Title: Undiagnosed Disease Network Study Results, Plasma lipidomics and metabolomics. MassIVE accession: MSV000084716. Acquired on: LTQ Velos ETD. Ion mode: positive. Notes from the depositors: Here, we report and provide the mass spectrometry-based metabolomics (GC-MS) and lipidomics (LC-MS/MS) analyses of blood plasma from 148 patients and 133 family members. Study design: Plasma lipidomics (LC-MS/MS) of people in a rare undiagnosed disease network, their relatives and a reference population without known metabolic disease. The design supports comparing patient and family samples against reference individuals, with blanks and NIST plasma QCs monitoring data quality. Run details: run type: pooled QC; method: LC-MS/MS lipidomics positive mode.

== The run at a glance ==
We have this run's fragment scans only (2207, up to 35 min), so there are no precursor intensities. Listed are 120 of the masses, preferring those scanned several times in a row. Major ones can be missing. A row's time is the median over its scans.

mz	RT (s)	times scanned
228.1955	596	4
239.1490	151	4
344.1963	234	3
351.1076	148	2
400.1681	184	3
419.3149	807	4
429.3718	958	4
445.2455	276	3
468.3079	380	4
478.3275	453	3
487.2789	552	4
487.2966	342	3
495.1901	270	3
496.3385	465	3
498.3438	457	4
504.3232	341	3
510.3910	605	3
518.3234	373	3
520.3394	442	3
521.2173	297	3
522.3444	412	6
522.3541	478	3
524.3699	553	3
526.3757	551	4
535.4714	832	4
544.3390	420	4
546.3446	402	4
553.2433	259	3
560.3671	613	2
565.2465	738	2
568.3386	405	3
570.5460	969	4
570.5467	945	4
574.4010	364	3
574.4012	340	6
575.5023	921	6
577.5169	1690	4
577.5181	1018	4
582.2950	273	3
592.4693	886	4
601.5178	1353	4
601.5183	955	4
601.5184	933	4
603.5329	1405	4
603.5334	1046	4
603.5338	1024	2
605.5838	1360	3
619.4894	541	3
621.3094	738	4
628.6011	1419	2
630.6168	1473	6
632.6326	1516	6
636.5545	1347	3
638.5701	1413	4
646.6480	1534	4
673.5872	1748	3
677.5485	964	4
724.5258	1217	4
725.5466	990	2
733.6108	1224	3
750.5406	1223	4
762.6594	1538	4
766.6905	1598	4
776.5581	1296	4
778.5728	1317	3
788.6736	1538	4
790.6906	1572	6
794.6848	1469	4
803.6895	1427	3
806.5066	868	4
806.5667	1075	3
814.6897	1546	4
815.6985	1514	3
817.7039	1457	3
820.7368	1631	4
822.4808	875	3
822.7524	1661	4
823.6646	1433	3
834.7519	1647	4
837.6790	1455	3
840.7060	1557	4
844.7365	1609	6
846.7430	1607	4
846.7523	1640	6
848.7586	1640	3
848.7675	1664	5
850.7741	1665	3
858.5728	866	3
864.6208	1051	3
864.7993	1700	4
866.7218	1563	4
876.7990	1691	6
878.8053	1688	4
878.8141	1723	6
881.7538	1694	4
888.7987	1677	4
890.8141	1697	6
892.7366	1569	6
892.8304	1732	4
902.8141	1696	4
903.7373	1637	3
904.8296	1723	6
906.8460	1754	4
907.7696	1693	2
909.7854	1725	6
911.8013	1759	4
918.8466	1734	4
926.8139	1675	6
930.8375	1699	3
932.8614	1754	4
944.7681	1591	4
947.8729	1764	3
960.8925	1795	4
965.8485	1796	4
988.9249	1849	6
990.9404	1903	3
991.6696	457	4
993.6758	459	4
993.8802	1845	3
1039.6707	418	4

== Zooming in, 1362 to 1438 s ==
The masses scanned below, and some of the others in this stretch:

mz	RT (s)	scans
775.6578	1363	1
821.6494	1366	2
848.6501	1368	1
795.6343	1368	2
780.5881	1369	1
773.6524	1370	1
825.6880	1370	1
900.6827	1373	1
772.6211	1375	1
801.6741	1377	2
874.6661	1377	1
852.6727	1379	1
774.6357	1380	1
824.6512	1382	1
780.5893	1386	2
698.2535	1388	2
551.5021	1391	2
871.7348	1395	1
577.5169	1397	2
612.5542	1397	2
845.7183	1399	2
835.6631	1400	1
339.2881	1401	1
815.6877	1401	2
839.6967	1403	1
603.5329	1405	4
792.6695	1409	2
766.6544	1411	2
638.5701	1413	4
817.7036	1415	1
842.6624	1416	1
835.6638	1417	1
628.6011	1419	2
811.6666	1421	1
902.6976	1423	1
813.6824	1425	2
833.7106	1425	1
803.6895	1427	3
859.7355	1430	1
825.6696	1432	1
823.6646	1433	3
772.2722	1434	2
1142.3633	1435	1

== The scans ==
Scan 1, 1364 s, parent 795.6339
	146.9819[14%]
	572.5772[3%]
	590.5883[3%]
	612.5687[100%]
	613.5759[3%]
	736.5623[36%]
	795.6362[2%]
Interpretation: Ion C44H89N2NaO6P+, likely [M+Na]+ of C44H89N2O6P; structure open. (p = 0.78).
Annotated peaks:
- 795.6362 C44H89N2NaO6P+ precursor
- 736.5623 C41H80NNaO6P+
- 146.9819 C2H5NaO4P+

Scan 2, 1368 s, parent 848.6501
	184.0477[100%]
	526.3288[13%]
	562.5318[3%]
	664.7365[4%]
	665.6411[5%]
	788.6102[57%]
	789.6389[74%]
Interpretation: Best ion formula, uncertain: C50H91NO7P+. A better scan would help confirm this.

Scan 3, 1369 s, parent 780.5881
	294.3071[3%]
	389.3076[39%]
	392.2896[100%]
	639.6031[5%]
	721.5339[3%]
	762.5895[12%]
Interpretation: Best ion formula, uncertain: C45H83NO7P+. A better scan would help confirm this.

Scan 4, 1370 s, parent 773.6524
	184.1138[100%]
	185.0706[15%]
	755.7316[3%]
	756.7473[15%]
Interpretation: Elutes with scan 1, and together they fit one molecule, C44H89N2O6P, as [M+Na]+ there and [M+H]+ here. The ion is then C44H90N2O6P+.

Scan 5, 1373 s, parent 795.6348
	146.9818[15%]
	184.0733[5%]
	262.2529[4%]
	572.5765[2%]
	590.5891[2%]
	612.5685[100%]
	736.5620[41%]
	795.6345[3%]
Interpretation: Ion C44H89N2NaO6P+, likely [M+Na]+ of C44H89N2O6P; structure open. (p = 0.76). Likely class: Sphingolipids.
Annotated peaks:
- 795.6345 C44H89N2NaO6P+ precursor
- 736.5620 C41H80NNaO6P+
- 612.5685 C39H75NNaO2+
- 146.9818 C2H5NaO4P+

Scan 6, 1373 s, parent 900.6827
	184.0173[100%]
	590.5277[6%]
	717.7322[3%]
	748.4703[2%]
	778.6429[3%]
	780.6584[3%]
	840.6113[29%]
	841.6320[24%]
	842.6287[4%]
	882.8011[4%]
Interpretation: Best ion formula, uncertain: C54H95NO7P+. A better scan would help confirm this.

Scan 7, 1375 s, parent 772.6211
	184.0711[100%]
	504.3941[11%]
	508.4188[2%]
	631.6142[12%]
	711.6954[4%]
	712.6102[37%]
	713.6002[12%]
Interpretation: Best ion formula, uncertain: C44H87NO7P+.

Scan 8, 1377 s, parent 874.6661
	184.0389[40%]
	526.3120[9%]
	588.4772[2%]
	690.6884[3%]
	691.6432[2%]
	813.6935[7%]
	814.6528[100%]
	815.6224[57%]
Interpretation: Best ion formula, uncertain: C52H93NO7P+. A better scan would help confirm this.

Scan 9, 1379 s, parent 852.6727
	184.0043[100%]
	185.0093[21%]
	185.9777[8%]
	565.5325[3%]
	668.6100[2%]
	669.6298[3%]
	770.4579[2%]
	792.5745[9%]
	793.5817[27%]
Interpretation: Best ion formula, uncertain: C50H93NO7P+. The selected precursor is its M+2 isotope peak.

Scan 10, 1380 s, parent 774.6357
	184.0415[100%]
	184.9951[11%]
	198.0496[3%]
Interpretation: Best ion formula, uncertain: C44H89NO7P+. A better scan would help confirm this. Some main peaks are unassigned, so the spectrum may be mixed.

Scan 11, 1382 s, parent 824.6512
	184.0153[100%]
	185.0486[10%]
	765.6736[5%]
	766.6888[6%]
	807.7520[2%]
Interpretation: A weak lead: PC O-40:4, C48H90NO7P, [M+H]+. (p = 0.59).
Annotated peaks:
- 184.0153 C7H7NO3P+

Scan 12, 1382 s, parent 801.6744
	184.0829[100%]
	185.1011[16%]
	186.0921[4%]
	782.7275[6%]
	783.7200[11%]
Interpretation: Best ion formula, uncertain: C46H92N2O6P+. The selected precursor is its M+2 isotope peak.

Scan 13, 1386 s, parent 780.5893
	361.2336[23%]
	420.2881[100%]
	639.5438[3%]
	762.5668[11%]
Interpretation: Best ion formula, uncertain: C45H83NO7P+. A better scan would help confirm this. (p = 0.72)

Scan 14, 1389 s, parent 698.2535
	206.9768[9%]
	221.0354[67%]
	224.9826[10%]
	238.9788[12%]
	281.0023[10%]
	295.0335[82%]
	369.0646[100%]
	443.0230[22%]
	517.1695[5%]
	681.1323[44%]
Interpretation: Reads as siloxane background ion. A better scan would help confirm this. (p = 0.93)

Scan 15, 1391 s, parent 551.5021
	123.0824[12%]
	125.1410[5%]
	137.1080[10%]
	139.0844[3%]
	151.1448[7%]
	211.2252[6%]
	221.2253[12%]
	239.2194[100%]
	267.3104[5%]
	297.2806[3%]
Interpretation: The ion is C35H67O4+. A better scan would help confirm this.

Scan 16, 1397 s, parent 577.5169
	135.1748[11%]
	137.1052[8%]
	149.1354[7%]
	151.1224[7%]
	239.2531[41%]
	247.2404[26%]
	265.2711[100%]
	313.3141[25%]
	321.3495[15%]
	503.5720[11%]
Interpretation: Best ion formula, uncertain: C37H69O4+. Some main peaks are unassigned, so the spectrum may be mixed.

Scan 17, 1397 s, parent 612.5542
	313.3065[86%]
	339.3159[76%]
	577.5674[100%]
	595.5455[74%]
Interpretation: Best ion formula, uncertain: C37H74NO5+. A better scan would help confirm this. Some main peaks are unassigned, so the spectrum may be mixed.

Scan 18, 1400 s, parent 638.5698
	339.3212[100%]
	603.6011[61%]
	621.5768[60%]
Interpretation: Best ion formula, uncertain: C39H76NO5+. A better scan would help confirm this. Some main peaks are unassigned, so the spectrum may be mixed.

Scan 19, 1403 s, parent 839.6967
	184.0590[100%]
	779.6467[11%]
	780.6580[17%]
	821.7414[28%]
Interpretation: Best ion formula, uncertain: C49H96N2O6P+. A better scan would help confirm this.

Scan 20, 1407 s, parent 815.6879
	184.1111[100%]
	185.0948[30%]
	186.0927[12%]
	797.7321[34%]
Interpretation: A weak lead: SM 42:2;O2, C47H93N2O6P, [M+H]+. The selected precursor is its M+2 isotope peak. (p = 0.57)

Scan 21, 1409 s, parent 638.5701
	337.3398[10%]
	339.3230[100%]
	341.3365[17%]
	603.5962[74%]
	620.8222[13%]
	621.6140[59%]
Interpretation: The ion is C39H76NO5+. A better scan would help confirm this. Some main peaks are unassigned, so the spectrum may be mixed.

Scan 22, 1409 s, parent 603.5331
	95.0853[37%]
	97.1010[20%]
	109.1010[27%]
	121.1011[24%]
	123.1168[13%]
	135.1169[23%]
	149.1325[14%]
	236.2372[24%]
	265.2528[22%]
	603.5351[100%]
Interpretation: Ion C39H71O4+, likely [M+H-H2O]+ of C39H72O5; structure open. (p = 0.87).
Annotated peaks:
- 603.5351 C39H71O4+ precursor
- 265.2528 C18H33O+
- 149.1325 C11H17+
- 135.1169 C10H15+
- 123.1168 C9H15+
- 121.1011 C9H13+
- 109.1010 C8H13+
- 97.1010 C7H13+
- 95.0853 C7H11+

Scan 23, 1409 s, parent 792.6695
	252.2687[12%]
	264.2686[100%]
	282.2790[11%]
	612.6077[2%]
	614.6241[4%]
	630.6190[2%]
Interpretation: Probably HexCer 42:2;O2, C48H91NO8, as [M+H-H2O]+. (p = 0.82).
Annotated peaks:
- 614.6241 C42H80NO+
- 282.2790 C18H36NO+
- 264.2686 C18H34N+
- 252.2687 C17H34N+

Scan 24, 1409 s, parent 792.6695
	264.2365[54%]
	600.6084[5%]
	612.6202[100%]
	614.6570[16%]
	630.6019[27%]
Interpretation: Probably HexCer 42:2;O2, C48H91NO8, as [M+H-H2O]+. A better scan would help confirm this. (p = 0.75).
Annotated peaks:
- 630.6019 C38H80NO5+
- 614.6570 C43H84N+
- 612.6202 C43H80O+•
- 600.6084 C41H78NO+

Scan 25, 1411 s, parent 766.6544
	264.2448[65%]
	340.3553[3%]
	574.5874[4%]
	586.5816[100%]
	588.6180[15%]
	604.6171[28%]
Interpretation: The ion is C46H88NO7+. A better scan would help confirm this.

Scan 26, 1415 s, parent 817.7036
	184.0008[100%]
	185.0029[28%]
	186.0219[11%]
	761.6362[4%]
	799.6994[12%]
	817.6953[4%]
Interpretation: Best ion formula, uncertain: C47H96N2O6P+. The selected precursor is its M+2 isotope peak. (p = 0.61)

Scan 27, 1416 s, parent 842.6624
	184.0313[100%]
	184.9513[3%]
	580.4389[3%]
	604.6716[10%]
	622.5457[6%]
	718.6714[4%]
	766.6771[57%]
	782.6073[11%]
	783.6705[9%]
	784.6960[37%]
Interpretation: Ion C48H93NO8P+, likely [M+H]+ of C48H92NO8P; structure open. A better scan would help confirm this. (p = 0.87).
Annotated peaks:
- 782.6073 C45H85NO7P+

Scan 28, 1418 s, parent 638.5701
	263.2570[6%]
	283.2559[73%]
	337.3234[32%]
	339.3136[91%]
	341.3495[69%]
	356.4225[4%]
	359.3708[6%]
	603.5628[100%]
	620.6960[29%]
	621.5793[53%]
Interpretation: Best ion formula, uncertain: C39H76NO5+. A better scan would help confirm this. Some main peaks are unassigned, so the spectrum may be mixed.

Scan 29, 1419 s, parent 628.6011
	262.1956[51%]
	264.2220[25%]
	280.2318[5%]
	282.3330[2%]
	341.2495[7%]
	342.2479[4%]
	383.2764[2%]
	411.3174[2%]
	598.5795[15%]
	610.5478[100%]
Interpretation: The ion is C42H78NO2+. A better scan would help confirm this. Some main peaks are unassigned, so the spectrum may be mixed.

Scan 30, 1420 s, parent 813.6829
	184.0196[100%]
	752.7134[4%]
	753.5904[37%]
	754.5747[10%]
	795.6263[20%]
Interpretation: Best ion formula, uncertain: C47H94N2O6P+. A better scan would help confirm this.

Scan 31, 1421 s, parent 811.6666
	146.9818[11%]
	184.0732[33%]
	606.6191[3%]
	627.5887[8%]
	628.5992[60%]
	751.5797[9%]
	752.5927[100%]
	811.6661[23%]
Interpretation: Probably SM 40:0;O2, C45H93N2O6P, as [M+Na]+. (p = 0.77).
Annotated peaks:
- 811.6661 C45H93N2NaO6P+ precursor
- 752.5927 C42H84NNaO6P+
- 628.5992 C40H79NNaO2+
- 146.9818 C2H5NaO4P+

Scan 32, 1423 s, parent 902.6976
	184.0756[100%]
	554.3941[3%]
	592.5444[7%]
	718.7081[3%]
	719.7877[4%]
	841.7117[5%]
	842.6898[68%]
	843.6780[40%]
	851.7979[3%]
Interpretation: Probably PC O-46:7, C54H96NO7P, as [M+H]+. (p = 0.76).
Annotated peaks:
- 842.6898 C53H95O5P+•
- 184.0756 C12H10NO+

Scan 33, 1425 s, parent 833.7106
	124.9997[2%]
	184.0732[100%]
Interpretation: A weak lead: SM 42:0;O3, C47H97N2O7P, [M+H]+. (p = 0.58).
Annotated peaks:
- 184.0732 C5H15NO4P+

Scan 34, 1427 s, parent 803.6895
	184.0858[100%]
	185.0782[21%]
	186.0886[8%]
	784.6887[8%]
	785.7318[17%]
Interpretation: A weak lead: SM 41:1;O2, C46H93N2O6P, [M+H]+. The selected precursor is its M+2 isotope peak. (p = 0.56)

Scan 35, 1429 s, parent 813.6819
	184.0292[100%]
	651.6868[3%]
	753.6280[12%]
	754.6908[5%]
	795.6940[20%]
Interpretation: Ion C47H94N2O6P+, likely [M+H]+ of C47H93N2O6P; structure open. A better scan would help confirm this. (p = 0.79).
Annotated peaks:
- 753.6280 C44H86N2O5P+
- 184.0292 C8H9O3P+•

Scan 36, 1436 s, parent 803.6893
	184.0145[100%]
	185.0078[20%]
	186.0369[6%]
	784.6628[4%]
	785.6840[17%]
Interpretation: Best ion formula, uncertain: C46H94N2O6P+. The selected precursor is its M+2 isotope peak.

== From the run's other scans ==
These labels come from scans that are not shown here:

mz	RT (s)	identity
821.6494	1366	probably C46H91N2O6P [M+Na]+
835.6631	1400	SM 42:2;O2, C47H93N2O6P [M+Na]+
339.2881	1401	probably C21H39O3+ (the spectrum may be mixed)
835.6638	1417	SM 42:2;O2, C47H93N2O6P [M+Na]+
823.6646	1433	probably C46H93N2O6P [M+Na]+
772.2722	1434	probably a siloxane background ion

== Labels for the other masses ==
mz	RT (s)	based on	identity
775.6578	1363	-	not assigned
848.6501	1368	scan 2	tentatively C50H91NO7P+
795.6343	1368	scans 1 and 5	probably C44H89N2O6P [M+Na]+
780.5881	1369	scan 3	tentatively C45H83NO7P+
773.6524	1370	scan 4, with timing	probably [M+H]+ of the molecule that gives 795.6343 (C44H89N2O6P)
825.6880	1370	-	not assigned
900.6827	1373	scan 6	tentatively C54H95NO7P+
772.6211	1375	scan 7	tentatively C44H87NO7P+
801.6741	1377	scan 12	perhaps an isotope peak of C46H92N2O6P+
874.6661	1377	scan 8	tentatively C52H93NO7P+
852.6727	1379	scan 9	perhaps an isotope peak of C50H93NO7P+
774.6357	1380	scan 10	tentatively C44H89NO7P+ (the spectrum may be mixed)
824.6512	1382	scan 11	tentatively PC O-40:4, C48H90NO7P [M+H]+
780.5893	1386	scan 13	tentatively C45H83NO7P+
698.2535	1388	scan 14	probably a siloxane background ion
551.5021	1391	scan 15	probably C35H67O4+
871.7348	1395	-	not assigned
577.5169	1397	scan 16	tentatively C37H69O4+ (the spectrum may be mixed)
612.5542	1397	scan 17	tentatively C37H74NO5+ (the spectrum may be mixed)
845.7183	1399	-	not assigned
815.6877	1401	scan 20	perhaps an isotope peak of C47H94N2O6P+
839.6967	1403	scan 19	tentatively C49H96N2O6P+
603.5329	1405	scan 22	probably C39H72O5 [M+H-H2O]+
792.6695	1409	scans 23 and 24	likely HexCer 42:2;O2, C48H91NO8 [M+H-H2O]+
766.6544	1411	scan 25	probably C46H88NO7+
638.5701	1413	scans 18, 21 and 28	tentatively C39H76NO5+ (the spectrum may be mixed)
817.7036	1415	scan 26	perhaps an isotope peak of C47H96N2O6P+
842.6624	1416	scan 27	probably C48H92NO8P [M+H]+
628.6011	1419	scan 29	probably C42H78NO2+ (the spectrum may be mixed)
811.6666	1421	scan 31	likely SM 40:0;O2, C45H93N2O6P [M+Na]+
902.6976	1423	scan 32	likely PC O-46:7, C54H96NO7P [M+H]+
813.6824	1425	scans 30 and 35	probably C47H93N2O6P [M+H]+
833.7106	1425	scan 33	tentatively SM 42:0;O3, C47H97N2O7P [M+H]+
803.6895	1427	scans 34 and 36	perhaps an isotope peak of C46H94N2O6P+
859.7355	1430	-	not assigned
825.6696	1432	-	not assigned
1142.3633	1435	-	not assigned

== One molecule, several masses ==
- At 1368 s, 2 masses probably come from one molecule, C44H89N2O6P: 795.6343 [M+Na]+ and 773.6524 [M+H]+.